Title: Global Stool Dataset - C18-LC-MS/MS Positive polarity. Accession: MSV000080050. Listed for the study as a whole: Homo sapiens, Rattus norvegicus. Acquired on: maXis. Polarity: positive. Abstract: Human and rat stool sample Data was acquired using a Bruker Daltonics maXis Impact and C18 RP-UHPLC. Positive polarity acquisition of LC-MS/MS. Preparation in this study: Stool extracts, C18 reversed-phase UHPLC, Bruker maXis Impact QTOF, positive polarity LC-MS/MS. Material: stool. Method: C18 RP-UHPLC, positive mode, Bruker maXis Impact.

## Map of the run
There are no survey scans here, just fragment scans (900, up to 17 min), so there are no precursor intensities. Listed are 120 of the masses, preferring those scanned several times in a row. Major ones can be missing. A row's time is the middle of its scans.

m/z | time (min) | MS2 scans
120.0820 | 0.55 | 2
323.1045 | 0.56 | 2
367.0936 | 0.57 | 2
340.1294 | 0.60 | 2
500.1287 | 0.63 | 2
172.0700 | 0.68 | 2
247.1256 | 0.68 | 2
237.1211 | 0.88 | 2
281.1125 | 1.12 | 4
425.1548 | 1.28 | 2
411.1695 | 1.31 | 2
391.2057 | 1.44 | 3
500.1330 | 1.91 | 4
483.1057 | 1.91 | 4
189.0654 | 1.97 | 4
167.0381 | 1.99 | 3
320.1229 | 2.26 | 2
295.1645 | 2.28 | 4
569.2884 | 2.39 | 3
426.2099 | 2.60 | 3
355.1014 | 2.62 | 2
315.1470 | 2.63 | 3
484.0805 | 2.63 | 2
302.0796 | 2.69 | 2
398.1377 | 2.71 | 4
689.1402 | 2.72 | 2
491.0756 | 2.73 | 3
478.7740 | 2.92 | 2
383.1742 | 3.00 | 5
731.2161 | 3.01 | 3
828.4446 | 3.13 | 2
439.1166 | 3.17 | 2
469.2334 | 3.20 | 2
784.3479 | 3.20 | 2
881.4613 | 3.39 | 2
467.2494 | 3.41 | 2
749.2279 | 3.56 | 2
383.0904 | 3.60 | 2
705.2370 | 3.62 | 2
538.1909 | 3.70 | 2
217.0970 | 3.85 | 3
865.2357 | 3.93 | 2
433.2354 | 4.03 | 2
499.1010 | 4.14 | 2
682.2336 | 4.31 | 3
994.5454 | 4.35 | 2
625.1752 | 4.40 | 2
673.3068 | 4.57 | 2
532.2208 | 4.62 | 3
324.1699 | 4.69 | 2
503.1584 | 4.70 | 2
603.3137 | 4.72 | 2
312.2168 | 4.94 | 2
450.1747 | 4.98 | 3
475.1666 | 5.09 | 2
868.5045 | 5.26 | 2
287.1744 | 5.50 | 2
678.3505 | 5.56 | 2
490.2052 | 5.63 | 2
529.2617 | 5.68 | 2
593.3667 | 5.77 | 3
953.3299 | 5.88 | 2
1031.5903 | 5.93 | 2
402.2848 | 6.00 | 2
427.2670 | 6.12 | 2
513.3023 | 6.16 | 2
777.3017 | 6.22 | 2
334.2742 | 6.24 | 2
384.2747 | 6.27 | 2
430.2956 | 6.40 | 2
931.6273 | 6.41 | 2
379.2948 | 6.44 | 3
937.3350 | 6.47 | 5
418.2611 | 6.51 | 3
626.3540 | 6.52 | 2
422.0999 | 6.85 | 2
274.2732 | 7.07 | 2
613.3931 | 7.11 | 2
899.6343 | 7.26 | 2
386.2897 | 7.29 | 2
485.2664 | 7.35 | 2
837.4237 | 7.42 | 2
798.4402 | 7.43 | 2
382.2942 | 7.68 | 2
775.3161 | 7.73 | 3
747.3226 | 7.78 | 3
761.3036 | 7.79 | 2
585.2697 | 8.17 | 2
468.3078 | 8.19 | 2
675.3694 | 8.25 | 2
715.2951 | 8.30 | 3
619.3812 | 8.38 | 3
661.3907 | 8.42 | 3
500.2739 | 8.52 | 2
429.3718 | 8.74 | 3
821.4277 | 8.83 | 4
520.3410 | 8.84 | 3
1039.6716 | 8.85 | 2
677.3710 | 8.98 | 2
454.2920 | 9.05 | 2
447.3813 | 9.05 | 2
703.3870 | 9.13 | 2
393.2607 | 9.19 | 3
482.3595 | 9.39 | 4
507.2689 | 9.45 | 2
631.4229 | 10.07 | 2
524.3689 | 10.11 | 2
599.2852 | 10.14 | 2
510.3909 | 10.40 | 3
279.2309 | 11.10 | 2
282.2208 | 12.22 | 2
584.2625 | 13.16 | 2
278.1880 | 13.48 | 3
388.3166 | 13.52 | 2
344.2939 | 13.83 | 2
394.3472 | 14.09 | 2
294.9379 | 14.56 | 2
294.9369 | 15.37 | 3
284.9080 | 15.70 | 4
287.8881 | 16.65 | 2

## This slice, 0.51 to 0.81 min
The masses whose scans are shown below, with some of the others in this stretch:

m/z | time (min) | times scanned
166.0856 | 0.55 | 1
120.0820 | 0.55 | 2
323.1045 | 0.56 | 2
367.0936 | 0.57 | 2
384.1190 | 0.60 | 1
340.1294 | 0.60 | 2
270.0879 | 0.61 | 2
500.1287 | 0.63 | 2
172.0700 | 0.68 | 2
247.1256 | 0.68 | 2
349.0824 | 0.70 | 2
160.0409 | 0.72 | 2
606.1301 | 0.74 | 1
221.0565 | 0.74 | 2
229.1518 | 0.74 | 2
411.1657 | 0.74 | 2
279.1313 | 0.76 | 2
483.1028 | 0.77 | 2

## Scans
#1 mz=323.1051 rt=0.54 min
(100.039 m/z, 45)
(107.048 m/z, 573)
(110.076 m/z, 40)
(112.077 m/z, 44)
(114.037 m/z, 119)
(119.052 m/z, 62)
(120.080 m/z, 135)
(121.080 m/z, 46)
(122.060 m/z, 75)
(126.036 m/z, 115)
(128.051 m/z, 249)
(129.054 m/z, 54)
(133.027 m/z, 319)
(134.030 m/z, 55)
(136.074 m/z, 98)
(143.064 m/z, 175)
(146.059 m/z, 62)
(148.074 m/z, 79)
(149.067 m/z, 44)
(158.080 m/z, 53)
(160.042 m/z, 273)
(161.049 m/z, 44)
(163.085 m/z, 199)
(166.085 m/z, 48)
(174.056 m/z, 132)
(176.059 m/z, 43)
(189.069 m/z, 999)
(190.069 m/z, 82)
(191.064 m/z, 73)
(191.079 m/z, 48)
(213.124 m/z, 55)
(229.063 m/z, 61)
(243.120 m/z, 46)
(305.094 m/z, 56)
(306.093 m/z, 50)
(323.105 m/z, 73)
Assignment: Ion C15H19N2O4S+, likely [M+H]+ of C15H18N2O4S; structure open. Confidence 0.94.
Peak assignments:
- 100.039 C4H6NO2+
- 107.048 C7H7O+
- 114.037 C5H8NS+
- 119.052 C5H11OS+
- 120.080 C8H10N+
- 121.080 C4H13N2S+
- 122.060 C7H8NO+
- 128.051 C6H10NS+
- 143.064 C6H11N2S+
- 146.059 C9H8NO+
- 158.080 C7H12NO3+
- 160.042 C6H10NO2S+
- 163.085 C9H11N2O+
- 166.085 C9H12NO2+
- 189.069 C7H13N2O2S+
- 190.069 C11H12NS+
- 191.064 C10H11N2S+
- 229.063 C9H13N2O3S+
- 305.094 C15H17N2O3S+
- 323.105 precursor

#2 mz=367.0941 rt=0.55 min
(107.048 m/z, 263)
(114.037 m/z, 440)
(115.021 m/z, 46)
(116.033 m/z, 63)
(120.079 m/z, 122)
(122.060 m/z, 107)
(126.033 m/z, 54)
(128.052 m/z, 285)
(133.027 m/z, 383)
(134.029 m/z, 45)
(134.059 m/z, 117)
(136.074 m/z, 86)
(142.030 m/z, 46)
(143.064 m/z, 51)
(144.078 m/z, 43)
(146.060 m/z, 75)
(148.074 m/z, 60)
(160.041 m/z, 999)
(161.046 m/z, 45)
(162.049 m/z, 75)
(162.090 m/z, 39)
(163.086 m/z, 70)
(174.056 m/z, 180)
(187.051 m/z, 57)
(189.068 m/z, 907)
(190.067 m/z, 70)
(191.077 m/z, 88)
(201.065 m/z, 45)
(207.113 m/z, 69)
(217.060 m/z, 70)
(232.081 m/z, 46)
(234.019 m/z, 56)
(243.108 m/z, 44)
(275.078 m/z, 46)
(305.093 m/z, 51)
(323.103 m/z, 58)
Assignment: Ion C16H19N2O6S+, likely [M+H]+ of C16H18N2O6S; structure open. Confidence 0.94.
Peak assignments:
- 107.048 C7H7O+
- 114.037 C5H8NS+
- 115.021 C5H7OS+
- 116.033 C4H6NO3+
- 120.079 C8H10N+
- 122.060 C7H8NO+
- 128.052 C6H10NS+
- 133.027 C8H5O2+
- 134.059 C8H8NO+
- 136.074 C8H10NO+
- 143.064 C6H11N2S+
- 146.060 C9H8NO+
- 160.041 C6H10NO2S+
- 163.086 C9H11N2O+
- 189.068 C7H13N2O2S+
- 190.067 C11H12NS+
- 201.065 C11H9N2O2+
- 207.113 C11H15N2O2+
- 217.060 C11H9N2O3+
- 232.081 C9H14NO6+
- 305.093 C15H17N2O3S+

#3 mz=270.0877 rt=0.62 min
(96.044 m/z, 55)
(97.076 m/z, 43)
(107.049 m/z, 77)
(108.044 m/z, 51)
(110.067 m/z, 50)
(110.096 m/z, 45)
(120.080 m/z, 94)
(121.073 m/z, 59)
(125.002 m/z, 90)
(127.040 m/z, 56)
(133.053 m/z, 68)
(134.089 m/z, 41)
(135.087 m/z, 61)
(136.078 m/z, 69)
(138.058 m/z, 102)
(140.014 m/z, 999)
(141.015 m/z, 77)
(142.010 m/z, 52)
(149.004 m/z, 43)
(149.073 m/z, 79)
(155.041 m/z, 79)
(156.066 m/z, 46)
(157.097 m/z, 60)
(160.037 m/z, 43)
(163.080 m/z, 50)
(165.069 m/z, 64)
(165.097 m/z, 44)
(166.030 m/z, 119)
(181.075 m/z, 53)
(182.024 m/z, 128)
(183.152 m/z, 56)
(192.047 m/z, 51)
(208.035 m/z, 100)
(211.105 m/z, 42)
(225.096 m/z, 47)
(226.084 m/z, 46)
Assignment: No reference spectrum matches. No formula scored well. By mass alone: 120.080 C8H10N+, 108.044 C6H6NO+, 107.049 C7H7O+, 96.044 C5H6NO+.

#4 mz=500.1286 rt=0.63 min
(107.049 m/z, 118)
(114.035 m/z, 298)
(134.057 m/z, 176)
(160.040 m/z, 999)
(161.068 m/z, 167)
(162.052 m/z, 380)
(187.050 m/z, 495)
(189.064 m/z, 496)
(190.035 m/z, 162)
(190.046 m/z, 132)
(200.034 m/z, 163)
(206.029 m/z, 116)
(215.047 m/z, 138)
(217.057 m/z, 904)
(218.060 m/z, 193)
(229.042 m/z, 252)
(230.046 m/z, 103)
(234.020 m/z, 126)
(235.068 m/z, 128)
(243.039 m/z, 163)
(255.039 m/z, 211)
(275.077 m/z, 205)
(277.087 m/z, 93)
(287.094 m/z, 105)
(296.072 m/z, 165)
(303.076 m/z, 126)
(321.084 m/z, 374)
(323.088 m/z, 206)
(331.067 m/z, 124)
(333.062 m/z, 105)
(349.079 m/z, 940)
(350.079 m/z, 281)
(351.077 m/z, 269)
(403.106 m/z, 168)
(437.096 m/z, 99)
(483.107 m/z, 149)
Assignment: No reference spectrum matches. No formula scored well. By mass alone: 107.049 C7H7O+.

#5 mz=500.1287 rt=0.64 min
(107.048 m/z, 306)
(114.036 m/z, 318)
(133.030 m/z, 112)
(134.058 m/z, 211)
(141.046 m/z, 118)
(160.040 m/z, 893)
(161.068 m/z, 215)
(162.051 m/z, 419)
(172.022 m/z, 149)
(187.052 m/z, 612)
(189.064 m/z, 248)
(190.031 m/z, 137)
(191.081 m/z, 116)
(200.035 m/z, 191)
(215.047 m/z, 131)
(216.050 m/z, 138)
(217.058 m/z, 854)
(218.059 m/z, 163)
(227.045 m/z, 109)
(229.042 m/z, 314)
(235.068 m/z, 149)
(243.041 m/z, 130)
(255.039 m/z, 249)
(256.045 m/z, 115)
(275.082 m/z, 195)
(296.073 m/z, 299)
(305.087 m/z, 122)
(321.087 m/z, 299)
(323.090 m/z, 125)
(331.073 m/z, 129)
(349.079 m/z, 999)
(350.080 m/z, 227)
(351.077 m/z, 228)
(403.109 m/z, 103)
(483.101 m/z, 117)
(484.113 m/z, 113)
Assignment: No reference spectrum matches. No formula scored well. Precursor loses NH3 to 483.101.

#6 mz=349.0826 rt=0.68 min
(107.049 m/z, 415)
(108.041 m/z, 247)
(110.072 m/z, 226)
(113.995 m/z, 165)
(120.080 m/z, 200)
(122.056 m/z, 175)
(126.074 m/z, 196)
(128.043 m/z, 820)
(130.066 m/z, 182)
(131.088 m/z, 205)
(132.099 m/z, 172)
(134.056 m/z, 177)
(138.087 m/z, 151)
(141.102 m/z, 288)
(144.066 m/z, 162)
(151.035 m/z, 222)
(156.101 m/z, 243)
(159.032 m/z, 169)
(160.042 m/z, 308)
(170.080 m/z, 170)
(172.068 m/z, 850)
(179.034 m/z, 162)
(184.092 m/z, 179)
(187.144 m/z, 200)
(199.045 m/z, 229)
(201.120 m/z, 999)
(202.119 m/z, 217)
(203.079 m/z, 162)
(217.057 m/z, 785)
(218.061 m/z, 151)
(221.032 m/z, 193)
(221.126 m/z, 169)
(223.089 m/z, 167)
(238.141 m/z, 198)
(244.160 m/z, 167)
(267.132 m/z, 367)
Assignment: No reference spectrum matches. No formula scored well. By mass alone: 120.080 C8H10N+, 107.049 C7H7O+. Commonly read as 120.080 (phenylalanine immonium), though other structures fit.

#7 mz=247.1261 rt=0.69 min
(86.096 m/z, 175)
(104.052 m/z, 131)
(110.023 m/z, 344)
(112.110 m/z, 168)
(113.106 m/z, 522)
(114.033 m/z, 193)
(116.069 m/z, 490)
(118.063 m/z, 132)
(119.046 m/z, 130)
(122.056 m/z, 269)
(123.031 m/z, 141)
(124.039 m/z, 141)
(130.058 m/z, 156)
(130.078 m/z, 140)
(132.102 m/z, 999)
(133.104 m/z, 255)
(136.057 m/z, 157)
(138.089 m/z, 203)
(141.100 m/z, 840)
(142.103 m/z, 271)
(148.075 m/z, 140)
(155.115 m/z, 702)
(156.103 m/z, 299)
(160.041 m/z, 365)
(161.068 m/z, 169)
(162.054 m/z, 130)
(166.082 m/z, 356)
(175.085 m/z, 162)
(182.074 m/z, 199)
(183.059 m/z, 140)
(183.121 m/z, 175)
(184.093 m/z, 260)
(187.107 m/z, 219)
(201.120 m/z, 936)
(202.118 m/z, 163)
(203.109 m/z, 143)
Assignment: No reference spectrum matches. No formula scored well. Precursor loses CH2O2 to 201.120. By mass alone: 132.102 C6H14NO2+, 113.106 C6H13N2+, 86.096 C5H12N+. Commonly read as 86.096 (leucine or isoleucine immonium), though other structures fit.

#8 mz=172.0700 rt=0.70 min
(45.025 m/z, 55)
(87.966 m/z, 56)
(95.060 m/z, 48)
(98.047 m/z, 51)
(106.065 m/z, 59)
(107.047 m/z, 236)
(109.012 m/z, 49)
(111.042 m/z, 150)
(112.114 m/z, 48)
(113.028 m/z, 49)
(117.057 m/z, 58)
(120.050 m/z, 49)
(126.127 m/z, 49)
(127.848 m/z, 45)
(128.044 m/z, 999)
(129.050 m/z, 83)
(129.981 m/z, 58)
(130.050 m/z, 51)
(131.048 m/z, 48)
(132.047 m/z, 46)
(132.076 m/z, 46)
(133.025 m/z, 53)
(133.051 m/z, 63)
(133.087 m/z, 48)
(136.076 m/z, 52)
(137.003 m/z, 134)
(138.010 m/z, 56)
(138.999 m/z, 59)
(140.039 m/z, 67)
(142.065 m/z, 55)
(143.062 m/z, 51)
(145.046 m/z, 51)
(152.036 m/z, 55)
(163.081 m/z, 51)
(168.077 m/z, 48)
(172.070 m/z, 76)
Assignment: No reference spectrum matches. No formula scored well. By mass alone: 130.050 C5H8NO3+, 106.065 C7H8N+.

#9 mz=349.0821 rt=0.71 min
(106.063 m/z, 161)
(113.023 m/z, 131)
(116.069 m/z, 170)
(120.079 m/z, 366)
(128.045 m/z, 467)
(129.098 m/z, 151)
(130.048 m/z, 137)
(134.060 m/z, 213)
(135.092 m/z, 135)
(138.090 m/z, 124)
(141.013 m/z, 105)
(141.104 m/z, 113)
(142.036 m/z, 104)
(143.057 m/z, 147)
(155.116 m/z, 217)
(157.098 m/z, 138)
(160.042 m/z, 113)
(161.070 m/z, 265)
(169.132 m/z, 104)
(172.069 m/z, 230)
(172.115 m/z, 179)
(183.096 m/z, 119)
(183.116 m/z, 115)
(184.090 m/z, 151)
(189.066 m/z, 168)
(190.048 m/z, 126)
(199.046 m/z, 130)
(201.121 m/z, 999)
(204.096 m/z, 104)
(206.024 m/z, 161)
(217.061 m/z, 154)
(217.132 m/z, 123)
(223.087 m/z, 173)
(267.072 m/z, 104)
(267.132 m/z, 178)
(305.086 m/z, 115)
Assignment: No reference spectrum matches. No formula scored well. By mass alone: 116.069 C5H10NO2+, 113.023 C5H5O3+.

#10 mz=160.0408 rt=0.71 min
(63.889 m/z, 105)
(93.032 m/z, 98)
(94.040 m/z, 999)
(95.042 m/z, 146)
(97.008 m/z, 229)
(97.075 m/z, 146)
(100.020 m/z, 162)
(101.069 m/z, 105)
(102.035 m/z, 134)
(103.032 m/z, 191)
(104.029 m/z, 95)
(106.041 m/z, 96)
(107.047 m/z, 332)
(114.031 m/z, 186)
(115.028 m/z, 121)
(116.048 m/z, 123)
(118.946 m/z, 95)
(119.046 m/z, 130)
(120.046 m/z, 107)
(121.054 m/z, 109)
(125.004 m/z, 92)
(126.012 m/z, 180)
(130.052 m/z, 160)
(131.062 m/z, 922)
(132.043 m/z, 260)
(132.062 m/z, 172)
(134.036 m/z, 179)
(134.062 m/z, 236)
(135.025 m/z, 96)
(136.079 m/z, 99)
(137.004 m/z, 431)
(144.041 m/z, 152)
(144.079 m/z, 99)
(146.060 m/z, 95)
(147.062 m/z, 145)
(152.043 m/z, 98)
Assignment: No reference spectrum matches. No formula scored well. Precursor loses C2H4O2 to 100.020. By mass alone: 97.075 C5H9N2+.

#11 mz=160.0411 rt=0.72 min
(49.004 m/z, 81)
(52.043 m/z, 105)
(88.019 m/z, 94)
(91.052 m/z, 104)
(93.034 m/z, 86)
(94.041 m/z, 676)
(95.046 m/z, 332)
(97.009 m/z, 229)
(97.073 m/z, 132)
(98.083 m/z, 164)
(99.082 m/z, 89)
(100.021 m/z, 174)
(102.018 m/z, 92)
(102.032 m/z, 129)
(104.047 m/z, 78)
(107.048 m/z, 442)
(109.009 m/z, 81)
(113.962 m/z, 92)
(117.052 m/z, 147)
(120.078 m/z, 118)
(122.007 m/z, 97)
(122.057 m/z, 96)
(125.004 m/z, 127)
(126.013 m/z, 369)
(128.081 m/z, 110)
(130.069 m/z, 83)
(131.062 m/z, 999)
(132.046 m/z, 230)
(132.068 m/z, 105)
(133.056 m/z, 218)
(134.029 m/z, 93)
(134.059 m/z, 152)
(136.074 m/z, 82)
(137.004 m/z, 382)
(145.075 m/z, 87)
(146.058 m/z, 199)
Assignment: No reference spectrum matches. No formula scored well. Precursor loses CO to 132.046, H2O + NH3 to 125.004, C2H4O2 to 100.021. By mass alone: 93.034 C6H5O+.

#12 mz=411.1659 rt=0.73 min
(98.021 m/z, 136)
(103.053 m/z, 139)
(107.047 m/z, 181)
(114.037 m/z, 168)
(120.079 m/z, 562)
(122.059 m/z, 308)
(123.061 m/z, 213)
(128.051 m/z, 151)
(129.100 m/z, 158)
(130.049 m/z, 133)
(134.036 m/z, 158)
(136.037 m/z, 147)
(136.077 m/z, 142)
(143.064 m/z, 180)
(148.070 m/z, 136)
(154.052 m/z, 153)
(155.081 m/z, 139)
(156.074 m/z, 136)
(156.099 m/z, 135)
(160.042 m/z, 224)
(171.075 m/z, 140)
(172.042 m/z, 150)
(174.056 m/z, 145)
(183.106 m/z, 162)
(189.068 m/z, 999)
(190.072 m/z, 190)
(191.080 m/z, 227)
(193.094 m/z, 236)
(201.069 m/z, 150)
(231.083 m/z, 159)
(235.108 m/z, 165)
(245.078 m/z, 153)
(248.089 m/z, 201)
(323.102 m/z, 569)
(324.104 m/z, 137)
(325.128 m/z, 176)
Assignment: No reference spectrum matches. No formula scored well. By mass alone: 155.081 C7H11N2O2+, 130.049 C5H8NO3+.

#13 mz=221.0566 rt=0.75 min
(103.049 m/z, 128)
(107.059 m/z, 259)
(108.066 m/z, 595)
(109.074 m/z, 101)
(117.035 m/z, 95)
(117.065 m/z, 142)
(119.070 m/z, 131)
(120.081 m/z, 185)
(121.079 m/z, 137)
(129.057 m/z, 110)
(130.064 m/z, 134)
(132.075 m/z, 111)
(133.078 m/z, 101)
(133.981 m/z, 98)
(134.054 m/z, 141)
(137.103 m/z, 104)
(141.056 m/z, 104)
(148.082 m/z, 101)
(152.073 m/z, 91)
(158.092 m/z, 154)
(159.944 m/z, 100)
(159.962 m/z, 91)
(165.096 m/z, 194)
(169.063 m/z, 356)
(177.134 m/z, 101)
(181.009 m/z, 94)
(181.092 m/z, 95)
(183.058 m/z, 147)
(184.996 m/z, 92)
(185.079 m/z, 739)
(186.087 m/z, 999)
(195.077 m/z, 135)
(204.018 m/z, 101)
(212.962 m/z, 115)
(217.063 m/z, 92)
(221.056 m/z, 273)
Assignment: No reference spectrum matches. No formula scored well. Precursor loses HCl to 185.079. By mass alone: 158.092 C6H12N3O2+, 119.070 C5H11O3+, 117.065 C4H9N2O2+, 107.059 C6H7N2+.

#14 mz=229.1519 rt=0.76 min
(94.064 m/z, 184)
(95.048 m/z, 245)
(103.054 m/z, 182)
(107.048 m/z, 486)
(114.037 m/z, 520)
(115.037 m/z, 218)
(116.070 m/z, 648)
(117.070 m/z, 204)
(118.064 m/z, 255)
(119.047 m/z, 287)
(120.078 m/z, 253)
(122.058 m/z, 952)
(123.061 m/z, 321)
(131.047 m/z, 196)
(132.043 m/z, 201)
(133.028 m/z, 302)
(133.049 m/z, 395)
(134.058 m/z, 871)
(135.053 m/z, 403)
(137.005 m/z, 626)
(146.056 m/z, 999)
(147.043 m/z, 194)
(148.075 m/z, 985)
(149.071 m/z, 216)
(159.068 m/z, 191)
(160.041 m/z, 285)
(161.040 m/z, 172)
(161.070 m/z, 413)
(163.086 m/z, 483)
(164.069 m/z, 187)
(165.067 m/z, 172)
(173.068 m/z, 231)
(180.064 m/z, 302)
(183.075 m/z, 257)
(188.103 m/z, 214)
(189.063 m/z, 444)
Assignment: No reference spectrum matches. No formula scored well. By mass alone: 116.070 C5H10NO2+, 94.064 C6H8N+.

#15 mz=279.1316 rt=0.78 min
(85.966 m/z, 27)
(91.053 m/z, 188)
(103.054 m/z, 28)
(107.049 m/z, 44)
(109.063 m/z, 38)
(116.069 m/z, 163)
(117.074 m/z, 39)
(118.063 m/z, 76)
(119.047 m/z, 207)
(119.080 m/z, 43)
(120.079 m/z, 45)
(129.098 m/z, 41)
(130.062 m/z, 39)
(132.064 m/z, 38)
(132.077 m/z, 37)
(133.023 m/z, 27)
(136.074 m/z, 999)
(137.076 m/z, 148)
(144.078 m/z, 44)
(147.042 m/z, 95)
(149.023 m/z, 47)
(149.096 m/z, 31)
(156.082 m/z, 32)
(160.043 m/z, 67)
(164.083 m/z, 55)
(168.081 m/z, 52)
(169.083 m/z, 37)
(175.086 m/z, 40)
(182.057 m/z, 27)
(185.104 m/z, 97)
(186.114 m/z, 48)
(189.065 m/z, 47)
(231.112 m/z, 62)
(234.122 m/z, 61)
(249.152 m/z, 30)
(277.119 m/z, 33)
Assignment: Ion formula probably C12H20N2NaO4+.

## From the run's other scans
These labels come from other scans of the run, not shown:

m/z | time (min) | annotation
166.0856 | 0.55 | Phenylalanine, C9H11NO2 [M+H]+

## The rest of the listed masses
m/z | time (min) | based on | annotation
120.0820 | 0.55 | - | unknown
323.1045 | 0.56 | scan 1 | probably C15H18N2O4S [M+H]+
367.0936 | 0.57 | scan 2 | probably C16H18N2O6S [M+H]+
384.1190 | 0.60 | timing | probably [M+NH4]+ of the molecule that gives 367.0936 (C16H18N2O6S)
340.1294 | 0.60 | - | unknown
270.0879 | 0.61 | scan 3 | unknown
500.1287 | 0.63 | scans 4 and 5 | unknown
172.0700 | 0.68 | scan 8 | unknown
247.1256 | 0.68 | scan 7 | unknown
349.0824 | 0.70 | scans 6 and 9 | unknown
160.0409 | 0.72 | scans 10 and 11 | unknown
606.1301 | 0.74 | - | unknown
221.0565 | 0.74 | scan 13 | unknown
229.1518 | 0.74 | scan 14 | unknown
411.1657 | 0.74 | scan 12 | unknown
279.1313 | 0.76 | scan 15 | tentatively C12H20N2NaO4+
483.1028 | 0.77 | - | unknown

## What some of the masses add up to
- At 0.57 min, 2 masses probably come from one molecule, C16H18N2O6S: 367.0936 [M+H]+ and 384.1190 [M+NH4]+.